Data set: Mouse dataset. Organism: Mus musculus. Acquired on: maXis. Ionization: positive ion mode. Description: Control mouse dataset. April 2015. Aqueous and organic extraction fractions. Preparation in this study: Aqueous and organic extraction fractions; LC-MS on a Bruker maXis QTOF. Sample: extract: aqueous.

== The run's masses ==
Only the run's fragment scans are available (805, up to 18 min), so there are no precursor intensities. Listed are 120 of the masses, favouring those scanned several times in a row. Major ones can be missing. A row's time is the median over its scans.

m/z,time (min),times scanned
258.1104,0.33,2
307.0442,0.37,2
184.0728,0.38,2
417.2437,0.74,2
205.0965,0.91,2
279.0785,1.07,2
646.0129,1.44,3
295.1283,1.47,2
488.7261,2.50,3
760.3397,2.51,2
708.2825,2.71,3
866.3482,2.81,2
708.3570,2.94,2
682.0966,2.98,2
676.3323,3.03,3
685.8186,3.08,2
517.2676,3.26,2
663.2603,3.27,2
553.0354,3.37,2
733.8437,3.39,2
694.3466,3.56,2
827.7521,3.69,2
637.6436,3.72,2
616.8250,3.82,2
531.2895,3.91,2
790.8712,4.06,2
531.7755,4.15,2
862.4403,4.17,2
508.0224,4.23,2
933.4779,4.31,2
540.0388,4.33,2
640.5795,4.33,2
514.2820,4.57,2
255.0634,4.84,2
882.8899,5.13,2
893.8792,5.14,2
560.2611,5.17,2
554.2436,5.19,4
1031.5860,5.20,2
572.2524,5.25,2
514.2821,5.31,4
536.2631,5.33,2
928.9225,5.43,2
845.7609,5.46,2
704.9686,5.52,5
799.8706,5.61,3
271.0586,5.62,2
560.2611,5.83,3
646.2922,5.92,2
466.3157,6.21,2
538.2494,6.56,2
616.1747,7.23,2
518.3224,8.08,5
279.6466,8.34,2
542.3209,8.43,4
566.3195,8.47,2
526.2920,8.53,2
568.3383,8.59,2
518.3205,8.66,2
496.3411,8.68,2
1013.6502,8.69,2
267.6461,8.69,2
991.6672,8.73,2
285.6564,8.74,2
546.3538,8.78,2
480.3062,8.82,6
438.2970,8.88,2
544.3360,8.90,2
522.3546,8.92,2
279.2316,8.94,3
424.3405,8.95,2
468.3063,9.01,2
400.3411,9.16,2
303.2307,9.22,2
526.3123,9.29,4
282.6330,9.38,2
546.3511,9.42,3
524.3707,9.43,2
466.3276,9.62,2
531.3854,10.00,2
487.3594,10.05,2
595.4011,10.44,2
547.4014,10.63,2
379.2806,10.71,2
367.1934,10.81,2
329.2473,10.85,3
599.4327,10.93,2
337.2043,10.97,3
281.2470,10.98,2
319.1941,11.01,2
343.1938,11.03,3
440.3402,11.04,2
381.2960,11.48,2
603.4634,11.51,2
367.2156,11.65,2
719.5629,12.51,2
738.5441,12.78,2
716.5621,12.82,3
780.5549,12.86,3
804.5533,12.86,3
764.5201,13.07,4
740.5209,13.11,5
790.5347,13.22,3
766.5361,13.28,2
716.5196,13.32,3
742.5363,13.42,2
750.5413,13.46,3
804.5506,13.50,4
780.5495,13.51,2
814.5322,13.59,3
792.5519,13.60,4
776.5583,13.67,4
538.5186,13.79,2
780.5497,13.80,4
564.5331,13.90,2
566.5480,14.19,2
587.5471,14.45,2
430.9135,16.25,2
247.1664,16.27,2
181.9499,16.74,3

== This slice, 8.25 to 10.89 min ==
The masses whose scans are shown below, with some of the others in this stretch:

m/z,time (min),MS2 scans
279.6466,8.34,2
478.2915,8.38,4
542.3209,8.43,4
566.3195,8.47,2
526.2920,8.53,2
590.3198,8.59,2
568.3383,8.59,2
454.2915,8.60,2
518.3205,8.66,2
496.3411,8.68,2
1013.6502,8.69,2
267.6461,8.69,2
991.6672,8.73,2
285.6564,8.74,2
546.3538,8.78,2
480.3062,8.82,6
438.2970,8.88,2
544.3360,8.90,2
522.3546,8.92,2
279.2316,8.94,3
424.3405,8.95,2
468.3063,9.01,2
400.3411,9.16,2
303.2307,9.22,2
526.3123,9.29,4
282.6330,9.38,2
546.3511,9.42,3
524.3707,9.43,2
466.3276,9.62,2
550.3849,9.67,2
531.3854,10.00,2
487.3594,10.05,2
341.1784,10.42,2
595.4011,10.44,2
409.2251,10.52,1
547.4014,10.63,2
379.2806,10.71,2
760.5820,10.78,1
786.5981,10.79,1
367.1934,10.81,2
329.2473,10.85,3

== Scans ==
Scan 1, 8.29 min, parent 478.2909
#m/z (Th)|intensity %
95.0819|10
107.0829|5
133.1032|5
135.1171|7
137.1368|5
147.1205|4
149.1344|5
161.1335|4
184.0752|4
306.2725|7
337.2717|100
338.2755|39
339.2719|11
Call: Fragments are those of a lysophosphatidylethanolamine. Mass fits LPE 18:2, C23H44NO7P, as [M+H]+.
Annotated peaks: 337.2717 C21H37O3+ (C2H8NO4P lost); 135.1171 C10H15+

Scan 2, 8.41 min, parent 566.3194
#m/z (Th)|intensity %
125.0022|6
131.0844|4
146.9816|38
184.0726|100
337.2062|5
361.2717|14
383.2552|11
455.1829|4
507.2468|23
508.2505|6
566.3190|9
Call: Ion formula C28H50NNaO7P+; adduct and structure open. Class: Glycerophospholipids.
Annotated peaks: 566.3190 precursor; 507.2468 C25H41NaO7P+ (C3H9N lost); 146.9816 C2H5NaO4P+; 131.0844 C10H11+

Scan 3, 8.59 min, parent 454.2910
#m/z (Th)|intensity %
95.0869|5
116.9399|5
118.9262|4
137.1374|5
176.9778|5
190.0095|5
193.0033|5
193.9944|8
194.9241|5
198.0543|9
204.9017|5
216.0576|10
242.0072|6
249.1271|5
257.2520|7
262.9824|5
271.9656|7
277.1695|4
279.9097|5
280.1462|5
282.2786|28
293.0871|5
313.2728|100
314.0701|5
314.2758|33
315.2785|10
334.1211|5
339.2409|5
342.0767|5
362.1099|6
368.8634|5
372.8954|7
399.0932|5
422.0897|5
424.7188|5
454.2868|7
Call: Lipid: LPE 16:0 (C21H44NO7P, [M+H]+).
Annotated peaks: 454.2868 precursor; 313.2728 C19H37O3+ (C2H8NO4P lost); 282.2786 C18H36NO+ (C3H9O6P lost); 190.0095 C2H9NO7P+

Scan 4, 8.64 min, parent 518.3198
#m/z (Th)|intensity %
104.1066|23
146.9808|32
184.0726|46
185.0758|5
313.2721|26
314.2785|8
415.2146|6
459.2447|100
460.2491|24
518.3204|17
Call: Ion formula C24H50NNaO7P+; adduct and structure open. Class: Glycerophospholipids.
Annotated peaks: 518.3204 precursor; 459.2447 C21H41NaO7P+ (C3H9N lost); 313.2721 C19H37O3+; 146.9808 C2H5NaO4P+; 104.1066 C5H14NO+

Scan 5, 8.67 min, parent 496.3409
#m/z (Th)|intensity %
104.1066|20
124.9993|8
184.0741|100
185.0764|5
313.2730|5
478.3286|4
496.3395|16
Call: LPC 16:0, C24H50NO7P, [M+H]+; lysophosphatidylcholine by its class-specific fragments. The spectrum gives chain length, not branching or attachment site.
Annotated peaks: 496.3395 precursor; 478.3286 C24H49NO6P+ (H2O lost); 313.2730 C19H37O3+ (C5H14NO4P lost); 124.9993 C2H6O4P+; 104.1066 C5H14NO+

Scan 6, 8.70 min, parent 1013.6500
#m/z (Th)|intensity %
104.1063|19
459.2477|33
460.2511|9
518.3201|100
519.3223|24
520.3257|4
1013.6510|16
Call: Appears at about the same time as scan 5, and the two masses fit one molecule, C24H50NO7P, as [M+H]+ there and [2M+Na]+ here. The ion is then C48H100N2NaO14P2+.
Annotated peaks: 1013.6510 precursor; 104.1063 C5H14NO+

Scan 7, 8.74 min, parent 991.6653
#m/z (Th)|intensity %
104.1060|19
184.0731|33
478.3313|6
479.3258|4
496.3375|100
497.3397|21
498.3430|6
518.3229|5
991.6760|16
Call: Comes out with scan 5, and the two masses fit one molecule, C24H50NO7P, as [M+H]+ there and [2M+H]+ here. That would make the ion C48H101N2O14P2+.
Annotated peaks: 991.6760 precursor; 184.0731 C5H15NO4P+; 104.1060 C5H14NO+

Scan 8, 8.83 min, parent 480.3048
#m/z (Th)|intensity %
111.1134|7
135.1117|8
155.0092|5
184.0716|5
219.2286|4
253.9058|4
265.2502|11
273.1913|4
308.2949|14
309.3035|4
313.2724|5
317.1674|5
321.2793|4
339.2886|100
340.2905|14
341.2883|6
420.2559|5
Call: Fragments are those of a lysophosphatidylethanolamine. Mass fits LPE 18:1, C23H46NO7P, as [M+H]+.
Annotated peaks: 339.2886 C21H39O3+ (C2H8NO4P lost); 313.2724 C19H37O3+ (C4H10NO4P lost); 308.2949 C20H38NO+ (C3H9O6P lost); 265.2502 C18H33O+; 155.0092 C3H8O5P+

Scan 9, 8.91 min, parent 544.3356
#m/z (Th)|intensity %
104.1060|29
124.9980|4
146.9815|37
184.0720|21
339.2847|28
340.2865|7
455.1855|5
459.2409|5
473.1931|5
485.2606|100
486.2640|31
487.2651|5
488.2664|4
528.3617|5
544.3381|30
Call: C26H52NNaO7P+; most likely C26H52NO7P as [M+Na]+. No structure assigned. Class: Glycerophospholipids.
Annotated peaks: 544.3381 precursor; 485.2606 C23H43NaO7P+ (C3H9N lost); 339.2847 C19H40NaO3+; 146.9815 C2H5NaO4P+; 104.1060 C5H14NO+

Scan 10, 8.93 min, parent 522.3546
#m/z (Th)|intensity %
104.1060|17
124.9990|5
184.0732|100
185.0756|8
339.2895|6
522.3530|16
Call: Elutes with scan 9, and the two masses fit one molecule, C26H52NO7P, as [M+Na]+ there and [M+H]+ here. Lipid: LPC 18:1 (C26H52NO7P, [M+H]+). Double-bond position and branching are not determined.
Annotated peaks: 522.3530 precursor; 184.0732 C5H15NO4P+; 124.9990 C2H6O4P+; 104.1060 C5H14NO+

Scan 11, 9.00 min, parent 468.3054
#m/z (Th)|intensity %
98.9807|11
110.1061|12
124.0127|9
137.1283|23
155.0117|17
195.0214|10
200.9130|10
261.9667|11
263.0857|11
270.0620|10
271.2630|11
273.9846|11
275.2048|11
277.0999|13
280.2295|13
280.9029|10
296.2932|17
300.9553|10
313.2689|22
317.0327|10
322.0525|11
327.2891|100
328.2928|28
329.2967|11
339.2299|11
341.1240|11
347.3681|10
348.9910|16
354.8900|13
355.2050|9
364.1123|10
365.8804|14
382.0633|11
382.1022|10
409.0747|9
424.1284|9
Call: Fragments are those of a lysophosphatidylethanolamine. Mass fits LPE 17:0, C22H46NO7P, as [M+H]+.
Annotated peaks: 327.2891 C20H39O3+ (C2H8NO4P lost); 296.2932 C19H38NO+ (C3H9O6P lost); 271.2630 C17H35O2+ (C5H12NO5P lost)

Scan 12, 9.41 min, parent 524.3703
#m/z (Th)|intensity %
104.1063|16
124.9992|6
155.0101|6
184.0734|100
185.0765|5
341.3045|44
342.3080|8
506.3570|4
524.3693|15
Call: lysophosphatidylcholine; LPC 18:0; C26H54NO7P; [M+H]+.
Annotated peaks: 524.3693 precursor; 506.3570 C26H53NO6P+ (H2O lost); 341.3045 C21H41O3+ (C5H14NO4P lost); 155.0101 C3H8O5P+; 124.9992 C2H6O4P+; 104.1063 C5H14NO+

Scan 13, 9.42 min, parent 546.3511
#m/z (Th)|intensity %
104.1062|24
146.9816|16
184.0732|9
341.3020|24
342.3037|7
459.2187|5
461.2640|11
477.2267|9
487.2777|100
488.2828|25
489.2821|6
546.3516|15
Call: Appears at about the same time as scan 12, and the two masses fit one molecule, C26H54NO7P, as [M+H]+ there and [M+Na]+ here. [M+Na]+ of C26H54NO7P. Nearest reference: LPC 18:0; the fit is partial. Branching and the place of the chain on the backbone are not determined.
Annotated peaks: 546.3516 precursor; 487.2777 C23H45NaO7P+ (C3H9N lost); 341.3020 C21H41O3+; 146.9816 C2H5NaO4P+; 104.1062 C5H14NO+

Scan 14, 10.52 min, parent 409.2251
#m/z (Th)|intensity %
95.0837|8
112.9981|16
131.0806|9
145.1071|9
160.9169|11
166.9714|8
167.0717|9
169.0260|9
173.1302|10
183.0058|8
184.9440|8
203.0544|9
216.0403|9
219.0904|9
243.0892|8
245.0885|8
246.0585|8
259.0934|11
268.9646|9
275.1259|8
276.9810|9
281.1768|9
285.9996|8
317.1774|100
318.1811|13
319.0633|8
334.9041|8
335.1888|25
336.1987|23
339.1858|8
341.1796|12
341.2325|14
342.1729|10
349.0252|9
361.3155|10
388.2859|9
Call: Low-mass fragments fit 145.1071 C5H13N4O+, 131.0806 C5H11N2O2+. No confident formula. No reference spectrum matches.

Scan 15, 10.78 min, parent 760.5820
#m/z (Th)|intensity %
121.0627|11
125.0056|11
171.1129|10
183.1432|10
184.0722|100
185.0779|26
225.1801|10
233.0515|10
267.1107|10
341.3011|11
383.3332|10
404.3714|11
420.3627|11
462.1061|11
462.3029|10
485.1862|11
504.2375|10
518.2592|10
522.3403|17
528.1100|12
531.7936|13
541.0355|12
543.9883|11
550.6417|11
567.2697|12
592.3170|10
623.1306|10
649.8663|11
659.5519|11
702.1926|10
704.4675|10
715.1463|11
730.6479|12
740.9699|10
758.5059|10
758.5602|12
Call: [M+H]+ of PC 34:1, C42H82NO8P (rule-based lipid annotation).
Annotated peaks: 404.3714 C23H50NO4+; 341.3011 C21H41O3+; 184.0722 C5H15NO4P+

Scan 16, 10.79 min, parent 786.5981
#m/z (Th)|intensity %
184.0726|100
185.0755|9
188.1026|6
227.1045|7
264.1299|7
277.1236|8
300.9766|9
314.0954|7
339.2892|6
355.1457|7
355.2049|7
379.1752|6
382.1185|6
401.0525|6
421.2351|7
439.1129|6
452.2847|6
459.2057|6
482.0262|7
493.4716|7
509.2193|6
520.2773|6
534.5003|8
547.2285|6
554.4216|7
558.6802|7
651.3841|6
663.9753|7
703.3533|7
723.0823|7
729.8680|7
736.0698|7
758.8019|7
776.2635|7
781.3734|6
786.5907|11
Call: [M+H]+ of PC 36:2, C44H84NO8P (rule-based lipid annotation). Sum composition; the individual chains are not resolved.
Annotated peaks: 786.5907 precursor; 534.5003 C31H69NO3P+; 355.2049 C26H27O+; 339.2892 C21H39O3+; 184.0726 C5H15NO4P+

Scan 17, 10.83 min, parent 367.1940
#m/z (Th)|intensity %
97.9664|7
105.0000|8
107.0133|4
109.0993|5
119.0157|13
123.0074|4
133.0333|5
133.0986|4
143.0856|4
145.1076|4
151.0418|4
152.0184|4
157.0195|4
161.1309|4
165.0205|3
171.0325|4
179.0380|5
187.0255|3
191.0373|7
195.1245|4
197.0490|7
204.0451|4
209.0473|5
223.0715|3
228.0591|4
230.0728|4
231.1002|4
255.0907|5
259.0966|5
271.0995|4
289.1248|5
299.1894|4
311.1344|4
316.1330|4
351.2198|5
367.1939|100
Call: Low-mass fragments fit 161.1309 C12H17+, 143.0856 C11H11+. No confident formula. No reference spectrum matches.

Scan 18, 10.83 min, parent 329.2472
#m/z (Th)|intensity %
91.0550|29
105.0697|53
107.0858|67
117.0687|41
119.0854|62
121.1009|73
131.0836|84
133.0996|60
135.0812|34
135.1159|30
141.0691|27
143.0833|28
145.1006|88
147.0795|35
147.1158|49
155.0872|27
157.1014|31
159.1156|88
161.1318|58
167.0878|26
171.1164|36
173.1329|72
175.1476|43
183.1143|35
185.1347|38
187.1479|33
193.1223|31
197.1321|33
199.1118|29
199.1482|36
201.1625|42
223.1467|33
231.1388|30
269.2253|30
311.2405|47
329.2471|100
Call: Ion formula C22H33O2+; adduct and structure open.
Annotated peaks: 329.2471 precursor; 269.2253 C20H29+ (C2H4O2 lost); 201.1625 C15H21+ (C7H12O2 lost); 199.1482 C15H19+ (C7H14O2 lost); 199.1118 C14H15O+ (C8H18O lost); 197.1321 C15H17+ (C7H16O2 lost); 193.1223 C12H17O2+ (C10H16 lost); 187.1479 C14H19+ (C8H14O2 lost); 175.1476 C13H19+ (C9H14O2 lost); 171.1164 C13H15+ (C9H18O2 lost); 161.1318 C12H17+ (C10H16O2 lost); 159.1156 C12H15+ (C10H18O2 lost); 147.1158 C11H15+ (C11H18O2 lost); 147.0795 C10H11O+ (C12H22O lost); 145.1006 C11H13+ (C11H20O2 lost); 141.0691 C11H9+ (C11H24O2 lost); 135.1159 C10H15+ (C12H18O2 lost); 133.0996 C10H13+ (C12H20O2 lost); 121.1009 C9H13+; 119.0854 C9H11+; 117.0687 C9H9+; 107.0858 C8H11+; 105.0697 C8H9+

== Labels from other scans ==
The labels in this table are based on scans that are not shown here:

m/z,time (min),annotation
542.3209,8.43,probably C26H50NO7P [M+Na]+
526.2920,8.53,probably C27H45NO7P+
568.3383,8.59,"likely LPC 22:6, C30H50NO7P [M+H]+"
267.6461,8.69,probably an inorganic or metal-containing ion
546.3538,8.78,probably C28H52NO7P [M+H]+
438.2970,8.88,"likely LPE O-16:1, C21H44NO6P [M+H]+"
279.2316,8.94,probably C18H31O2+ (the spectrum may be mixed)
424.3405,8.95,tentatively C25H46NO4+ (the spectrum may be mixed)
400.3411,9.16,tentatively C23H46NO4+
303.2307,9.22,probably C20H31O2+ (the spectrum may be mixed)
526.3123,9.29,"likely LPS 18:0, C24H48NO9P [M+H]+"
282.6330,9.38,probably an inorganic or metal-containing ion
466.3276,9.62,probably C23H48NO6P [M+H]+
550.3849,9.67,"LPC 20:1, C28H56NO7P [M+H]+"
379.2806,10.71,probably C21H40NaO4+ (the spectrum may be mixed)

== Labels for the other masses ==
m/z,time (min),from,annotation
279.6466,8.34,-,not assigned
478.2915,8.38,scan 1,"LPE 18:2, C23H44NO7P [M+H]+"
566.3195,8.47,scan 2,C28H50NNaO7P+
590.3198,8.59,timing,probably [M+Na]+ of the molecule that gives 568.3383 (likely LPC 22:6)
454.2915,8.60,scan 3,"LPE 16:0, C21H44NO7P [M+H]+"
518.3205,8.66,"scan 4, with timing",probably [M+Na]+ of the molecule that gives 496.3411 (LPC 16:0)
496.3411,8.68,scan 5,"LPC 16:0, C24H50NO7P [M+H]+"
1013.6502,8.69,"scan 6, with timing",probably [2M+Na]+ of the molecule that gives 496.3411 (LPC 16:0)
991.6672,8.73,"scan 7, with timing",probably [2M+H]+ of the molecule that gives 496.3411 (LPC 16:0)
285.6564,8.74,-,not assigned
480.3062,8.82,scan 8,"LPE 18:1, C23H46NO7P [M+H]+"
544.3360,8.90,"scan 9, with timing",probably [M+Na]+ of the molecule that gives 522.3546 (LPC 18:1)
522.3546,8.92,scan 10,"LPC 18:1, C26H52NO7P [M+H]+"
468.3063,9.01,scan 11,"LPE 17:0, C22H46NO7P [M+H]+"
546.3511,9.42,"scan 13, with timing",probably [M+Na]+ of the molecule that gives 524.3707 (LPC 18:0)
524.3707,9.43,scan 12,"LPC 18:0, C26H54NO7P [M+H]+"
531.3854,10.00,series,"likely an ethoxylated polymer, one of a series 44.026 Da apart in neutral mass"
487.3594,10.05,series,"likely an ethoxylated polymer, one of a series 44.026 Da apart in neutral mass"
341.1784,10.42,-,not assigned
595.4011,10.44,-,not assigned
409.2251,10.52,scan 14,not assigned
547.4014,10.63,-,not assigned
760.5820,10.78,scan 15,"PC 34:1, C42H82NO8P [M+H]+"
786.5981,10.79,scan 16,"PC 36:2, C44H84NO8P [M+H]+"
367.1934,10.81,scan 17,not assigned
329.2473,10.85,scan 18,C22H33O2+

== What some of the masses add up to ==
- At 8.59 min, 2 masses probably come from one molecule, likely LPC 22:6 (C30H50NO7P): 568.3383 [M+H]+ and 590.3198 [M+Na]+.
- At 8.68 min, 4 masses probably come from one molecule, LPC 16:0 (C24H50NO7P): 496.3411 [M+H]+, 518.3205 [M+Na]+, 991.6672 [2M+H]+ and 1013.6502 [2M+Na]+.
- At 8.92 min, 2 masses probably come from one molecule, LPC 18:1 (C26H52NO7P): 522.3546 [M+H]+ and 544.3360 [M+Na]+.
- At 9.43 min, 2 masses probably come from one molecule, LPC 18:0 (C26H54NO7P): 524.3707 [M+H]+ and 546.3511 [M+Na]+.